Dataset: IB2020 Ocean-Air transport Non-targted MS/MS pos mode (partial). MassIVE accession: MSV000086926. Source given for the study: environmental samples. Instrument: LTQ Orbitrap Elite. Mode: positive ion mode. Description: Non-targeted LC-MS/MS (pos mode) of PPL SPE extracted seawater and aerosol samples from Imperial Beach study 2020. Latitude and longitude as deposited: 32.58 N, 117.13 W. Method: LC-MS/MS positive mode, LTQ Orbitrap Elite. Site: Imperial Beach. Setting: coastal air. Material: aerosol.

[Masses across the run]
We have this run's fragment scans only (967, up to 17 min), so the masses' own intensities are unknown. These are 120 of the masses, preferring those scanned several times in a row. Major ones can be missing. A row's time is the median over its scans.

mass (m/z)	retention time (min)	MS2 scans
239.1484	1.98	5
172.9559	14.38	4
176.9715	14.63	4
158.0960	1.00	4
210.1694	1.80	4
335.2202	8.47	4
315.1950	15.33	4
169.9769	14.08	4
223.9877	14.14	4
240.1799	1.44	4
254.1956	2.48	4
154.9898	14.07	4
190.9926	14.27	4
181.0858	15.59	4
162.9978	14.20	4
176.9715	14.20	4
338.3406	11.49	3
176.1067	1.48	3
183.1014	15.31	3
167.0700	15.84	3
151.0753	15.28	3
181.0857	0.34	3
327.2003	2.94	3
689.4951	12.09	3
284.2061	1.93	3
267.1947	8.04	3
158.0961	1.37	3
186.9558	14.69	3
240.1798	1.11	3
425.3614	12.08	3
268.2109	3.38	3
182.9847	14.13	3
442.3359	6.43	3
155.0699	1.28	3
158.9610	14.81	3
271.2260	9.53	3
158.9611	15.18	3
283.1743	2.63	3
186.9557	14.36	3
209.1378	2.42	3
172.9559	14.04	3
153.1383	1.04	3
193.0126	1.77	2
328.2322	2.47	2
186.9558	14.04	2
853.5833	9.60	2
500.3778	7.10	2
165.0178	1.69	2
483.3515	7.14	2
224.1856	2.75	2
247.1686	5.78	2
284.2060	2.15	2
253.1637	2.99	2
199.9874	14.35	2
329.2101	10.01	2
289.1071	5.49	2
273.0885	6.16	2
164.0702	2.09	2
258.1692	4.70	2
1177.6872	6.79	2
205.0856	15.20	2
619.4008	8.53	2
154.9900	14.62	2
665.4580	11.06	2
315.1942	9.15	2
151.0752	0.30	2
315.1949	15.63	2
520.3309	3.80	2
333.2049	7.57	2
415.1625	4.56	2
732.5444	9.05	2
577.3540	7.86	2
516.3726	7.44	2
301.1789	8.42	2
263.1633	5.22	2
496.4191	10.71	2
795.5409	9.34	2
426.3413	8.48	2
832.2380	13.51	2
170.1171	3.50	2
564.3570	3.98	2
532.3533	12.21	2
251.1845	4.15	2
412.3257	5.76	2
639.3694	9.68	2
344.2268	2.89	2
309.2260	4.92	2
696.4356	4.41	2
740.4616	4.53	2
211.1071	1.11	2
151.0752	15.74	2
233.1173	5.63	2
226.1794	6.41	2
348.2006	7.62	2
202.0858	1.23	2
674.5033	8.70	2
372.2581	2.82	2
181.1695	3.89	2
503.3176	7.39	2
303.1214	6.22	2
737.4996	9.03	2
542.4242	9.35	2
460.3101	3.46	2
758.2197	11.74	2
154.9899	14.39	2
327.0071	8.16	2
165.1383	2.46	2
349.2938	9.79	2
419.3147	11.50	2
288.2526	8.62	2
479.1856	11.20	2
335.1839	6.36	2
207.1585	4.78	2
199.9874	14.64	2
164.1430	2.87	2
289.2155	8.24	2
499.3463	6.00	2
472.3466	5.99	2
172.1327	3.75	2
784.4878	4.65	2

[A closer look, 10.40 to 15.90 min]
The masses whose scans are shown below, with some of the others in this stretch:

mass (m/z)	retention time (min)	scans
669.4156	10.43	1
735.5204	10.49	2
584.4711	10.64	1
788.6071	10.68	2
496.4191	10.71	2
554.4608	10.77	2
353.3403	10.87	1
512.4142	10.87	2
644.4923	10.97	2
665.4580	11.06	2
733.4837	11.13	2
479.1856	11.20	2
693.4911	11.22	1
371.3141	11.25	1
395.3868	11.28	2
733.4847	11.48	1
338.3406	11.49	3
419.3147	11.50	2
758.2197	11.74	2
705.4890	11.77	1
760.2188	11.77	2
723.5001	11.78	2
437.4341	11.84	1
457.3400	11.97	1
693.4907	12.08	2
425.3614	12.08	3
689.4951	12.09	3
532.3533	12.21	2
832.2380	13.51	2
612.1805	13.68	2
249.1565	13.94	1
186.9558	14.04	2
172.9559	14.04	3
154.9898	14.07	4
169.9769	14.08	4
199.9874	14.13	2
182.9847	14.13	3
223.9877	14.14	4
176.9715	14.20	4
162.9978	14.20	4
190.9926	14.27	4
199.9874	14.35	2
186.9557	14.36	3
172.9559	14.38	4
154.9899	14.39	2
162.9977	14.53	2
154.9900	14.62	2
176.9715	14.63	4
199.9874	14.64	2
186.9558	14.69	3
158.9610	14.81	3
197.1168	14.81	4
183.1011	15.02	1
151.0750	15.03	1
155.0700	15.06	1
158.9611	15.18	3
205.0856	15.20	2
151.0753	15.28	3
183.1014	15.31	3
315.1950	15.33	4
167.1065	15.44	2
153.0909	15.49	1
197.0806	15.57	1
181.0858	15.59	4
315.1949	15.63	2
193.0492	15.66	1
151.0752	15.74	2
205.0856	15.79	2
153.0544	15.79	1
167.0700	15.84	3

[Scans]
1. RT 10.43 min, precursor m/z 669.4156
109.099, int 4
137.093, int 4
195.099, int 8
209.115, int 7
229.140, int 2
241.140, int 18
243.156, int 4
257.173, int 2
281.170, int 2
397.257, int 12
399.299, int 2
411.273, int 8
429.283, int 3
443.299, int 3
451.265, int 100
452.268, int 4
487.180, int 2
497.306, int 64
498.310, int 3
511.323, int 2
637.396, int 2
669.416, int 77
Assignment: C34H62NaO11+; most likely C34H62O11 as [M+Na]+. No structure assigned.
Peaks: 195.099 C9H16NaO3+; 209.115 C10H18NaO3+; 241.140 C11H22NaO4+; 397.257 C22H37O6+; 411.273 C23H39O6+; 451.265 C23H40NaO7+; 497.306 C25H46NaO8+; 669.416 precursor

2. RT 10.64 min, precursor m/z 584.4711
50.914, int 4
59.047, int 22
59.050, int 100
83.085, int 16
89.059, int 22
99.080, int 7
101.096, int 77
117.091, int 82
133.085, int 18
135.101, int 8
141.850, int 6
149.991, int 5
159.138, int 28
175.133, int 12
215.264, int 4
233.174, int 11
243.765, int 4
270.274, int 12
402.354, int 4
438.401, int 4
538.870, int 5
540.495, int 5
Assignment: C30H66NO9+; most likely C30H62O9 as [M+NH4]+. No structure assigned. Likely class: Organooxygen compounds.
Peaks: 59.050 C3H7O+; 83.085 C6H11+; 89.059 C4H9O2+; 99.080 C6H11O+; 101.096 C6H13O+; 117.091 C6H13O2+; 133.085 C6H13O3+; 135.101 C6H15O3+; 159.138 C9H19O2+; 175.133 C9H19O3+; 233.174 C12H25O4+

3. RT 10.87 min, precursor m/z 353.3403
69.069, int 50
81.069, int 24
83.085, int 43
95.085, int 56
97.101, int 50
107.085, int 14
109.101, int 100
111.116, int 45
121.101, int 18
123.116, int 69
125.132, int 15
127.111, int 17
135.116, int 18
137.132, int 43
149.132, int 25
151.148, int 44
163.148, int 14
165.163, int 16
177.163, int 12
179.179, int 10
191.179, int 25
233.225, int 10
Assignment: C23H45O2+; most likely C23H44O2 as [M+H]+. No structure assigned.
Peaks: 69.069 C5H9+; 81.069 C6H9+; 83.085 C6H11+; 95.085 C7H11+; 97.101 C7H13+; 107.085 C8H11+; 109.101 C8H13+; 111.116 C8H15+; 121.101 C9H13+; 123.116 C9H15+; 125.132 C9H17+; 127.111 C8H15O+; 135.116 C10H15+; 137.132 C10H17+; 149.132 C11H17+; 151.148 C11H19+; 163.148 C12H19+; 165.163 C12H21+; 177.163 C13H21+; 179.179 C13H23+; 191.179 C14H23+

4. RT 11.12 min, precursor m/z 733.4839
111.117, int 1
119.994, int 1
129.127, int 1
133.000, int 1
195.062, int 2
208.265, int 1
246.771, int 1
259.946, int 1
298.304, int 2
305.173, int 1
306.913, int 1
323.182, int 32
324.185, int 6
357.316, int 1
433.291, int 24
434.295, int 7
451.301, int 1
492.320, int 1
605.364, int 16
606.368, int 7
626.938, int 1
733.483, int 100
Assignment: C40H70NaO10+; most likely C40H70O10 as [M+Na]+. No structure assigned.
Peaks: 111.117 C8H15+; 195.062 C8H12NaO4+; 323.182 C16H28NaO5+; 433.291 C24H42NaO5+; 605.364 C32H54NaO9+; 733.483 precursor

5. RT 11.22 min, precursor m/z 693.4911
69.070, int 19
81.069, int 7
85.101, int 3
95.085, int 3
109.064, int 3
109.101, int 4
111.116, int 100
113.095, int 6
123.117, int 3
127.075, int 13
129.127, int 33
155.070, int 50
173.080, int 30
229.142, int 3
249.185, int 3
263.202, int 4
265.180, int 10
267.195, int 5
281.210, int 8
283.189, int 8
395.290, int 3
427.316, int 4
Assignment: Tentative formulas, best first: C40H69O9+ 0.83. Top candidate: [M+H]+ of C40H68O9. Under C40H69O9+: assigned ions: 283.189 C16H27O4+, 281.210 C17H29O3+, 267.195 C16H27O3+, 265.180 C16H25O3+, 173.080 C8H13O4+, 155.070 C8H11O3+, 129.127 C8H17O+, 127.075 C7H11O2+, 113.095 C7H13O+, 111.116 C8H15+, 81.069 C6H9+, 69.070 C5H9+.

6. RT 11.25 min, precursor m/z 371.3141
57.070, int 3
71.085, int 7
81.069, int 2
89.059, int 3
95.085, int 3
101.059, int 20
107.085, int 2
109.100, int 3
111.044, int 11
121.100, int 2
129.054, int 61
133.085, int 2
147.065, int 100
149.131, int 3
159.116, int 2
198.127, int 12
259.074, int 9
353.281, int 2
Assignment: C22H42O4, seen as [M+H]+. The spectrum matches Di(2-ethylhexyl) adipate, CCCCC(CC)COC(=O)CCCCC(=O)OCC(CC)CCCC (MSI level 2). Compound class: Lipids and lipid-like molecules / Fatty Acyls.
Peaks: 57.070 C4H9+ (piece *CCCC); 71.085 C5H11+; 101.059 C5H9O2+; 111.044 C6H7O2+; 129.054 C6H9O3+; 147.065 C6H11O4+

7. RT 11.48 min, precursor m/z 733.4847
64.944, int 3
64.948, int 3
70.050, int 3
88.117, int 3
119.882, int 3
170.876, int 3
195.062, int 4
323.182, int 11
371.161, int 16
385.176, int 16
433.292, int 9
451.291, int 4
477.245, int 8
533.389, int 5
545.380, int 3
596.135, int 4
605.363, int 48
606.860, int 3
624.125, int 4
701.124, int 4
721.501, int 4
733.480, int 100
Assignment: Tentative formulas, best first: C40H70NaO10+ 0.09.

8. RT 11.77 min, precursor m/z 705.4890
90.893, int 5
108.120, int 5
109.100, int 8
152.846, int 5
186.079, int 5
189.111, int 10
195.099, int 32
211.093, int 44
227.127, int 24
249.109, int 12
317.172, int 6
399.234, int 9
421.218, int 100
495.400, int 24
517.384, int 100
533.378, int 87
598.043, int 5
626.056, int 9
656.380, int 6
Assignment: Ion formula C39H70NaO9+; adduct and structure open. Another ion of the same compound would help confirm this.
Peaks: 109.100 C8H13+; 189.111 C9H17O4+; 195.099 C9H16NaO3+; 211.093 C9H16NaO4+; 227.127 C12H19O4+; 249.109 C12H18NaO4+; 317.172 C17H26NaO4+; 399.234 C19H36NaO7+; 421.218 C21H34NaO7+; 495.400 C28H56NaO5+; 517.384 C30H54NaO5+

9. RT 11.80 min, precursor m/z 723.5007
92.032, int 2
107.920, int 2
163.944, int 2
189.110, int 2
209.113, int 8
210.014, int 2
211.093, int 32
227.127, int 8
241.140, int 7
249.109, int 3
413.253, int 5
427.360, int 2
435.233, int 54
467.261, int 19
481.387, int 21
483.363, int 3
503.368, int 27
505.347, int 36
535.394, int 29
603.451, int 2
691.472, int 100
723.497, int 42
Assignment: C39H72NaO10+; most likely C39H72O10 as [M+Na]+. No structure assigned. Likely class: Glycerolipids.
Peaks: 209.113 C10H18NaO3+; 211.093 C9H16NaO4+; 227.127 C12H19O4+; 241.140 C11H22NaO4+; 413.253 C22H37O7+; 435.233 C22H36NaO7+; 467.261 C23H40NaO8+; 481.387 C29H53O5+; 503.368 C29H52NaO5+; 505.347 C28H50NaO6+; 535.394 C30H56NaO6+; 691.472 C38H68NaO9+ loss of CH4O; 723.497 precursor

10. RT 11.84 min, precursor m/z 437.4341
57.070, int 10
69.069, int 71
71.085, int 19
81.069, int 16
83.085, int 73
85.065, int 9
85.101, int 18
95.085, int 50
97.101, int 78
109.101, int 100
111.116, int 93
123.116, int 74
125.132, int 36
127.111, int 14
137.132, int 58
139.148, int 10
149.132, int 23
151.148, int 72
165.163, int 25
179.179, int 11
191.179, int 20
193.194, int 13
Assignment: Ion formula C29H57O2+; adduct and structure open.
Peaks: 57.070 C4H9+; 69.069 C5H9+; 71.085 C5H11+; 81.069 C6H9+; 83.085 C6H11+; 85.065 C5H9O+; 85.101 C6H13+; 95.085 C7H11+; 97.101 C7H13+; 109.101 C8H13+; 111.116 C8H15+; 123.116 C9H15+; 125.132 C9H17+; 127.111 C8H15O+; 137.132 C10H17+; 139.148 C10H19+; 149.132 C11H17+; 151.148 C11H19+; 165.163 C12H21+; 179.179 C13H23+; 191.179 C14H23+; 193.194 C14H25+

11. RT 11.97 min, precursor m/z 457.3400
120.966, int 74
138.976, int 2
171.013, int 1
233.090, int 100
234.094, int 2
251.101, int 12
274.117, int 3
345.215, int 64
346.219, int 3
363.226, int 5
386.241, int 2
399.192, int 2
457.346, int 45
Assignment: C24H51O4P, seen as [M+Na]+. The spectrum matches Tris(2-ethylhexyl)phosphate, CCCCC(CC)COP(=O)(OCC(CC)CCCC)OCC(CC)CCCC (MSI level 2).
Peaks: 233.090 C8H19NaO4P+; 345.215 C16H35NaO4P+

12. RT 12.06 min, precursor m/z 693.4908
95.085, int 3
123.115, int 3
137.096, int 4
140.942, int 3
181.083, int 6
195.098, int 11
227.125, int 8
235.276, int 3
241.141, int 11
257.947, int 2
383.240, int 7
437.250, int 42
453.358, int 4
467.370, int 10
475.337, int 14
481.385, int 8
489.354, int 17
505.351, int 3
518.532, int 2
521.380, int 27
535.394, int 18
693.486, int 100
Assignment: Ion formula probably C38H70NaO9+.
Peaks: 95.085 C7H11+; 123.115 C9H15+; 137.096 C9H13O+; 181.083 C8H14NaO3+; 195.098 C9H16NaO3+; 227.125 C10H20NaO4+; 241.141 C11H22NaO4+; 383.240 C19H36NaO6+; 437.250 C22H38NaO7+; 475.337 C27H48NaO5+; 481.385 C27H54NaO5+; 489.354 C28H50NaO5+; 521.380 C29H54NaO6+; 535.394 C30H56NaO6+; 693.486 precursor

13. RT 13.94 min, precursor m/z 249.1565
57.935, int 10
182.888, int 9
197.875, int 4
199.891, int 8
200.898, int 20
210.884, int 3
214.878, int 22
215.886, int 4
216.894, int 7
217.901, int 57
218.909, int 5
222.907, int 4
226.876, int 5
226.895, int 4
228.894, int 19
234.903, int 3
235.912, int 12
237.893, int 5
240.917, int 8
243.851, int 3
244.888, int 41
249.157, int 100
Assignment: Ion formula C12H22N2NaO2+; adduct and structure open. Another ion of the same compound would help confirm this. Much of the strong signal is not assigned to this ion.

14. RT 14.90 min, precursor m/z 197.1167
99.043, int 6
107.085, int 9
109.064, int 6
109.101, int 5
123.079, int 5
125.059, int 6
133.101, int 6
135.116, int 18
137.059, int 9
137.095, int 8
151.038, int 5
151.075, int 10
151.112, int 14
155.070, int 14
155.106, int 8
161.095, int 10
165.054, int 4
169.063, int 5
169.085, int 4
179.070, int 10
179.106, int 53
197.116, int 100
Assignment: Ion formula C11H17O3+; adduct and structure open.
Peaks: 99.043 C5H7O2+ loss of C6H10O; 107.085 C8H11+ loss of C3H6O3; 109.064 C7H9O+ loss of C4H8O2; 109.101 C8H13+ loss of C3H4O3; 123.079 C8H11O+ loss of C3H6O2; 125.059 C7H9O2+ loss of C4H8O; 133.101 C10H13+ loss of CH2O2 + H2O; 135.116 C10H15+ loss of CH2O3; 137.059 C8H9O2+ loss of C3H8O; 137.095 C9H13O+ loss of C2H4O2; 151.075 C9H11O2+ loss of C2H6O; 151.112 C10H15O+ loss of CH2O2; 155.070 C8H11O3+ loss of C3H6; 155.106 C9H15O2+ loss of C2H2O; 161.095 C11H13O+ loss of 2 H2O; 169.085 C9H13O3+ loss of C2H4; 179.106 C11H15O2+ loss of H2O; 197.116 precursor

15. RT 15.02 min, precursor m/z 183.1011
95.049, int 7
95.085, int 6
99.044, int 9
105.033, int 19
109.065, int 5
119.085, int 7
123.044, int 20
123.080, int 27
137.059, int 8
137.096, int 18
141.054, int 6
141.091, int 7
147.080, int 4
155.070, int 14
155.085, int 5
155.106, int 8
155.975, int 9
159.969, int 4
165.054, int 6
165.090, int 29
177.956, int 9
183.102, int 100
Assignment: Ion formula C10H15O3+; adduct and structure open.
Peaks: 95.049 C6H7O+ loss of C4H8O2; 95.085 C7H11+ loss of C3H4O3; 99.044 C5H7O2+ loss of C5H8O; 105.033 C7H5O+; 109.065 C7H9O+ loss of C3H6O2; 119.085 C9H11+ loss of CH2O2 + H2O; 123.044 C7H7O2+ loss of C3H8O; 123.080 C8H11O+ loss of C2H4O2; 137.059 C8H9O2+ loss of C2H6O; 137.096 C9H13O+ loss of CH2O2; 141.054 C7H9O3+ loss of C3H6; 141.091 C8H13O2+ loss of C2H2O; 147.080 C10H11O+ loss of 2 H2O; 155.070 C8H11O3+ loss of C2H4; 155.106 C9H15O2+ loss of CO; 165.090 C10H13O2+ loss of H2O; 183.102 precursor

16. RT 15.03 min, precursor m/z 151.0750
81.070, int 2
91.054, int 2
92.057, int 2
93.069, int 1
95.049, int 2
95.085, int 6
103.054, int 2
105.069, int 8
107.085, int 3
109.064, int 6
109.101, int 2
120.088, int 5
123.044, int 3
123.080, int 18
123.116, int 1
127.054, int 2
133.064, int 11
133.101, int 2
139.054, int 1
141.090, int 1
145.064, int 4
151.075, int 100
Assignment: Ion formula C9H11O2+; adduct and structure open.
Peaks: 81.070 C6H9+ loss of C3H2O2; 91.054 C7H7+ loss of C2H4O2; 93.069 C7H9+ loss of C2H2O2; 95.049 C6H7O+ loss of C3H4O; 95.085 C7H11+ loss of C2O2; 103.054 C8H7+ loss of CH4O2; 105.069 C8H9+ loss of CH2O2; 107.085 C8H11+ loss of CO2; 109.064 C7H9O+ loss of C2H2O; 123.044 C7H7O2+ loss of C2H4; 123.080 C8H11O+ loss of CO; 133.064 C9H9O+ loss of H2O; 151.075 precursor

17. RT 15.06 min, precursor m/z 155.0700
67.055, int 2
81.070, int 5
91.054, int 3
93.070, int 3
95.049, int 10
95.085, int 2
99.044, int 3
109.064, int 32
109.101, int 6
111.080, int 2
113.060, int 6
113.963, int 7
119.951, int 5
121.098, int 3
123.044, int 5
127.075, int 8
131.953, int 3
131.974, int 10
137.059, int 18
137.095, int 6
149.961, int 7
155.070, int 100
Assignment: Ion formula C8H11O3+; adduct and structure open.
Peaks: 67.055 C5H7+ loss of C3H4O3; 81.070 C6H9+ loss of C2H2O3; 91.054 C7H7+ loss of CH2O2 + H2O; 93.070 C7H9+ loss of CH2O3; 95.049 C6H7O+ loss of C2H4O2; 99.044 C5H7O2+ loss of C3H4O; 109.064 C7H9O+ loss of CH2O2; 111.080 C7H11O+ loss of CO2; 113.060 C6H9O2+ loss of C2H2O; 123.044 C7H7O2+ loss of CH4O; 127.075 C7H11O2+ loss of CO; 137.059 C8H9O2+ loss of H2O; 155.070 precursor

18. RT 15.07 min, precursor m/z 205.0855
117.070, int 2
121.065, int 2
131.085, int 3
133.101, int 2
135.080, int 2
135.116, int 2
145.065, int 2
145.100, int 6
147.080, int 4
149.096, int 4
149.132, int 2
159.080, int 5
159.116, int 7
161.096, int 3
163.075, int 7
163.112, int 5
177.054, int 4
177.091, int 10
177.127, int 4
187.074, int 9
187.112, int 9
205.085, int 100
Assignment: Ion formula C12H13O3+; adduct and structure open.
Peaks: 117.070 C9H9+ loss of C3H4O3; 121.065 C8H9O+ loss of C4H4O2; 131.085 C10H11+ loss of C2H2O3; 133.101 C10H13+ loss of C2O3; 135.080 C9H11O+ loss of C3H2O2; 145.065 C10H9O+ loss of C2H4O2; 147.080 C10H11O+ loss of C2H2O2; 149.096 C10H13O+ loss of C2O2; 159.080 C11H11O+ loss of CH2O2; 161.096 C11H13O+ loss of CO2; 163.075 C10H11O2+ loss of C2H2O; 177.054 C10H9O3+ loss of C2H4; 177.091 C11H13O2+ loss of CO; 187.074 C12H11O2+ loss of H2O; 205.085 precursor

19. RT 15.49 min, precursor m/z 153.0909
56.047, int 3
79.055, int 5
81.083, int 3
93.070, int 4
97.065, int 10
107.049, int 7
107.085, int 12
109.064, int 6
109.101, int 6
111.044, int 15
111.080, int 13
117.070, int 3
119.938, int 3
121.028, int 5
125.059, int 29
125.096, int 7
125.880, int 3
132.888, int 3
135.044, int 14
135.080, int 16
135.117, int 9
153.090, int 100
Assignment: Ion formula C9H13O2+; adduct and structure open.
Peaks: 79.055 C6H7+ loss of C3H6O2; 93.070 C7H9+ loss of C2H4O2; 97.065 C6H9O+ loss of C3H4O; 107.049 C7H7O+ loss of C2H6O; 107.085 C8H11+ loss of CH2O2; 109.064 C7H9O+ loss of C2H4O; 109.101 C8H13+ loss of CO2; 111.044 C6H7O2+ loss of C3H6; 111.080 C7H11O+ loss of C2H2O; 117.070 C9H9+ loss of 2 H2O; 125.059 C7H9O2+ loss of C2H4; 125.096 C8H13O+ loss of CO; 135.080 C9H11O+ loss of H2O; 153.090 precursor

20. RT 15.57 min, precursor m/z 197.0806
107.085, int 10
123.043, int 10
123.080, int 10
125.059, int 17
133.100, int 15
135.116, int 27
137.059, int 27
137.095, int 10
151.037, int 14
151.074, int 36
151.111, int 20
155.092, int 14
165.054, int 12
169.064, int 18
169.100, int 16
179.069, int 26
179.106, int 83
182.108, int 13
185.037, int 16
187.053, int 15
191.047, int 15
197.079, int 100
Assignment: Ion formula C10H13O4+; adduct and structure open.

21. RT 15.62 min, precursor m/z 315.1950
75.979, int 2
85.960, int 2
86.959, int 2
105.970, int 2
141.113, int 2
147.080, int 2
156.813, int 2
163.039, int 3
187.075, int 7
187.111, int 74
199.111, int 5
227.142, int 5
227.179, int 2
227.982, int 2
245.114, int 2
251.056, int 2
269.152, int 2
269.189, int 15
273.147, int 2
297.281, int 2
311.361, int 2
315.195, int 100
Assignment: Tentative: 1,4a-dimethyl-9-oxo-7-propan-2-yl-3,4,10,10a-tetrahydro-2H-phenanthrene-1-carboxylic acid (C20H26O3, [M+H]+), CC(C)c1ccc2c(c1)C(=O)CC1C(C)(C(=O)O)CCCC21C, or a close isomer. Belongs to Lipids and lipid-like molecules > Prenol lipids.
Peaks: 147.080 C10H11O+; 187.111 C13H15O+; 199.111 C14H15O+; 227.142 C16H19O+ loss of C4H8O2; 227.179 C17H23+ loss of C3H4O3; 269.189 C19H25O+ loss of CH2O2; 273.147 C17H21O3+ loss of C3H6; 315.195 precursor

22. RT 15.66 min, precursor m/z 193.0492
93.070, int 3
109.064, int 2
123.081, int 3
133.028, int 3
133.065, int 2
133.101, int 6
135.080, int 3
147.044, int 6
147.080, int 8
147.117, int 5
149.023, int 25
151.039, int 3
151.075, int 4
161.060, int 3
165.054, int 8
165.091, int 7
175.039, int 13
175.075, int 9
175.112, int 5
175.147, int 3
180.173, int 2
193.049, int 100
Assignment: Ion formula C10H9O4+; adduct and structure open.
Peaks: 93.070 C7H9+ loss of C3O4; 109.064 C7H9O+ loss of C3O3; 133.028 C8H5O2+ loss of C2H4O2; 147.044 C9H7O2+ loss of CH2O2; 149.023 C8H5O3+ loss of C2H4O; 151.039 C8H7O3+ loss of C2H2O; 165.054 C9H9O3+ loss of CO; 175.039 C10H7O3+ loss of H2O; 193.049 precursor

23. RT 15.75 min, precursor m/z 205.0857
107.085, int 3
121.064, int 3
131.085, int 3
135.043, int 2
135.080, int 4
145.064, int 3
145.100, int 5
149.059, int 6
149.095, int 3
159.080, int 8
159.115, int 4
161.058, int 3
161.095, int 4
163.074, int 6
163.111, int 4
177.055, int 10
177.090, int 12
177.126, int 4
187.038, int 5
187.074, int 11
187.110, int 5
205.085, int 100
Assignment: Ion formula C12H13O3+; adduct and structure open.
Peaks: 107.085 C8H11+ loss of C4H2O3; 121.064 C8H9O+ loss of C4H4O2; 131.085 C10H11+ loss of C2H2O3; 135.043 C8H7O2+ loss of C4H6O; 135.080 C9H11O+ loss of C3H2O2; 145.064 C10H9O+ loss of C2H4O2; 149.059 C9H9O2+ loss of C3H4O; 149.095 C10H13O+ loss of C2O2; 159.080 C11H11O+ loss of CH2O2; 161.058 C10H9O2+ loss of C2H4O; 161.095 C11H13O+ loss of CO2; 163.074 C10H11O2+ loss of C2H2O; 177.055 C10H9O3+ loss of C2H4; 177.090 C11H13O2+ loss of CO; 187.074 C12H11O2+ loss of H2O; 205.085 precursor

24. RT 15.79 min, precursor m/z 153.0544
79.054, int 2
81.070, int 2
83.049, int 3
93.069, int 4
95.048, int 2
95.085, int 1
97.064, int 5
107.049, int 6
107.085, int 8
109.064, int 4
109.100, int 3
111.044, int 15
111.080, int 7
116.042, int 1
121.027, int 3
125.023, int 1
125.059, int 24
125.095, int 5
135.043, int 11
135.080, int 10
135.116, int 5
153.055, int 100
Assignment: Ion formula C8H9O3+; adduct and structure open.
Peaks: 79.054 C6H7+ loss of C2H2O3; 81.070 C6H9+ loss of C2O3; 83.049 C5H7O+ loss of C3H2O2; 95.048 C6H7O+ loss of C2H2O2; 97.064 C6H9O+ loss of C2O2; 107.049 C7H7O+ loss of CH2O2; 109.064 C7H9O+ loss of CO2; 111.044 C6H7O2+ loss of C2H2O; 121.027 C7H5O2+ loss of CH4O; 125.023 C6H5O3+ loss of C2H4; 125.059 C7H9O2+ loss of CO; 135.043 C8H7O2+ loss of H2O; 153.055 precursor

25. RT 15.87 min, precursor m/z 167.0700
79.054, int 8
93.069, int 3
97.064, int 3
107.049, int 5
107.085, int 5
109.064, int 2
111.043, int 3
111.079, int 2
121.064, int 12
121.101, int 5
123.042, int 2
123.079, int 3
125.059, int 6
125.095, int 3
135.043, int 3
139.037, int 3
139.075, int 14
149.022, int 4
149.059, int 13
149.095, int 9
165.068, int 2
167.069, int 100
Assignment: Ion formula C9H11O3+; adduct and structure open.
Peaks: 79.054 C6H7+ loss of C3H4O3; 93.069 C7H9+ loss of C2H2O3; 97.064 C6H9O+ loss of C3H2O2; 107.049 C7H7O+ loss of C2H4O2; 109.064 C7H9O+ loss of C2H2O2; 111.043 C6H7O2+ loss of C3H4O; 111.079 C7H11O+ loss of C2O2; 121.064 C8H9O+ loss of CH2O2; 125.059 C7H9O2+ loss of C2H2O; 135.043 C8H7O2+ loss of CH4O; 139.075 C8H11O2+ loss of CO; 149.059 C9H9O2+ loss of H2O; 167.069 precursor

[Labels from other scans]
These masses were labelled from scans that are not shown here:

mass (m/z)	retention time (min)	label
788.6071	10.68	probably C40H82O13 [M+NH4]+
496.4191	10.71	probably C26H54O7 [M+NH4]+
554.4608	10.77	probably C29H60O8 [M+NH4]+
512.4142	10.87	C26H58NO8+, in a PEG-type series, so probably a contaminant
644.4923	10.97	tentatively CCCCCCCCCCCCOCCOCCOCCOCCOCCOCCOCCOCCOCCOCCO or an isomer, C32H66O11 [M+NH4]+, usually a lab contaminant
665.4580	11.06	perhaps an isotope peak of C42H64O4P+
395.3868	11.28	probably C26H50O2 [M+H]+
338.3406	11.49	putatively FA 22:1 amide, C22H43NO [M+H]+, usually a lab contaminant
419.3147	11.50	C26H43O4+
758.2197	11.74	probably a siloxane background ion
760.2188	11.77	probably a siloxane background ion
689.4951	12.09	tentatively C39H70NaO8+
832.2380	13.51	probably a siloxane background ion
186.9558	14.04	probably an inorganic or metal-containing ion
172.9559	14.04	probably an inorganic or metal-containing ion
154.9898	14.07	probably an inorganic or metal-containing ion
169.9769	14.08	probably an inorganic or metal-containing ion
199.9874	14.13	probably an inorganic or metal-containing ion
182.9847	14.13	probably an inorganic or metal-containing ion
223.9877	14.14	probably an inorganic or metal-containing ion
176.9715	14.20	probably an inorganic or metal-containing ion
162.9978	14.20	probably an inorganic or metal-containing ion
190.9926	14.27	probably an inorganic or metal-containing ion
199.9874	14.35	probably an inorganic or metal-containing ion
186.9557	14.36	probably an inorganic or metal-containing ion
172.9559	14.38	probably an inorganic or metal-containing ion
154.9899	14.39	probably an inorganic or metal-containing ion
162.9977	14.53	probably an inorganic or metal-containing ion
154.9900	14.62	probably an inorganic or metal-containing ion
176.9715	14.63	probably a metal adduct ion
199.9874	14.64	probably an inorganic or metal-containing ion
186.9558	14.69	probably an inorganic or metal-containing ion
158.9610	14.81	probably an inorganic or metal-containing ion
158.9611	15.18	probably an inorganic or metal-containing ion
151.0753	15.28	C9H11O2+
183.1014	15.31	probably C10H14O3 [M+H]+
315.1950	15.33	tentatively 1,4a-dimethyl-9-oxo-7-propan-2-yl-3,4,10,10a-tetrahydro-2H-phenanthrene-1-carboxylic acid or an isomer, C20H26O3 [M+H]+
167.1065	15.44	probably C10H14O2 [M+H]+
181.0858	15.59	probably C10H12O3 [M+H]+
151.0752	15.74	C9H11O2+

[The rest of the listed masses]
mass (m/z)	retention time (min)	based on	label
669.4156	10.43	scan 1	probably C34H62O11 [M+Na]+
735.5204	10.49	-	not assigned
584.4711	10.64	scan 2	probably C30H62O9 [M+NH4]+
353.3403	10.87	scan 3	probably C23H44O2 [M+H]+
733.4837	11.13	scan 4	probably C40H70O10 [M+Na]+
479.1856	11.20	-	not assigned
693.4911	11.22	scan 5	not assigned
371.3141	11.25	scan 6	putatively Di(2-ethylhexyl) adipate, C22H42O4 [M+H]+, usually a lab contaminant
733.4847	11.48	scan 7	not assigned
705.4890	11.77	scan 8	probably C39H70NaO9+
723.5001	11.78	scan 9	probably C39H72O10 [M+Na]+
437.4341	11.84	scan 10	C29H57O2+
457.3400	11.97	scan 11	putatively Tris(2-ethylhexyl)phosphate, C24H51O4P [M+Na]+, usually a lab contaminant
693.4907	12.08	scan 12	tentatively C38H70NaO9+
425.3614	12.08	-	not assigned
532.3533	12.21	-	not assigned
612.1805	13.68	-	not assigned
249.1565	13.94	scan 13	probably C12H22N2NaO2+ (the spectrum may be mixed)
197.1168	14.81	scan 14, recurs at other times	C11H17O3+ (perhaps background, or a peak's tail)
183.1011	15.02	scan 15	C10H15O3+
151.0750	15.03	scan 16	C9H11O2+
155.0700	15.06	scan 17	C8H11O3+
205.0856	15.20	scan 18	C12H13O3+
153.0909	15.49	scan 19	C9H13O2+
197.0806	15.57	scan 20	probably C10H13O4+
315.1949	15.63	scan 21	tentatively 1,4a-dimethyl-9-oxo-7-propan-2-yl-3,4,10,10a-tetrahydro-2H-phenanthrene-1-carboxylic acid or an isomer, C20H26O3 [M+H]+
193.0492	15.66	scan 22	C10H9O4+
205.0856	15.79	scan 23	C12H13O3+
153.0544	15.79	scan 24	C8H9O3+
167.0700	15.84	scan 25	C9H11O3+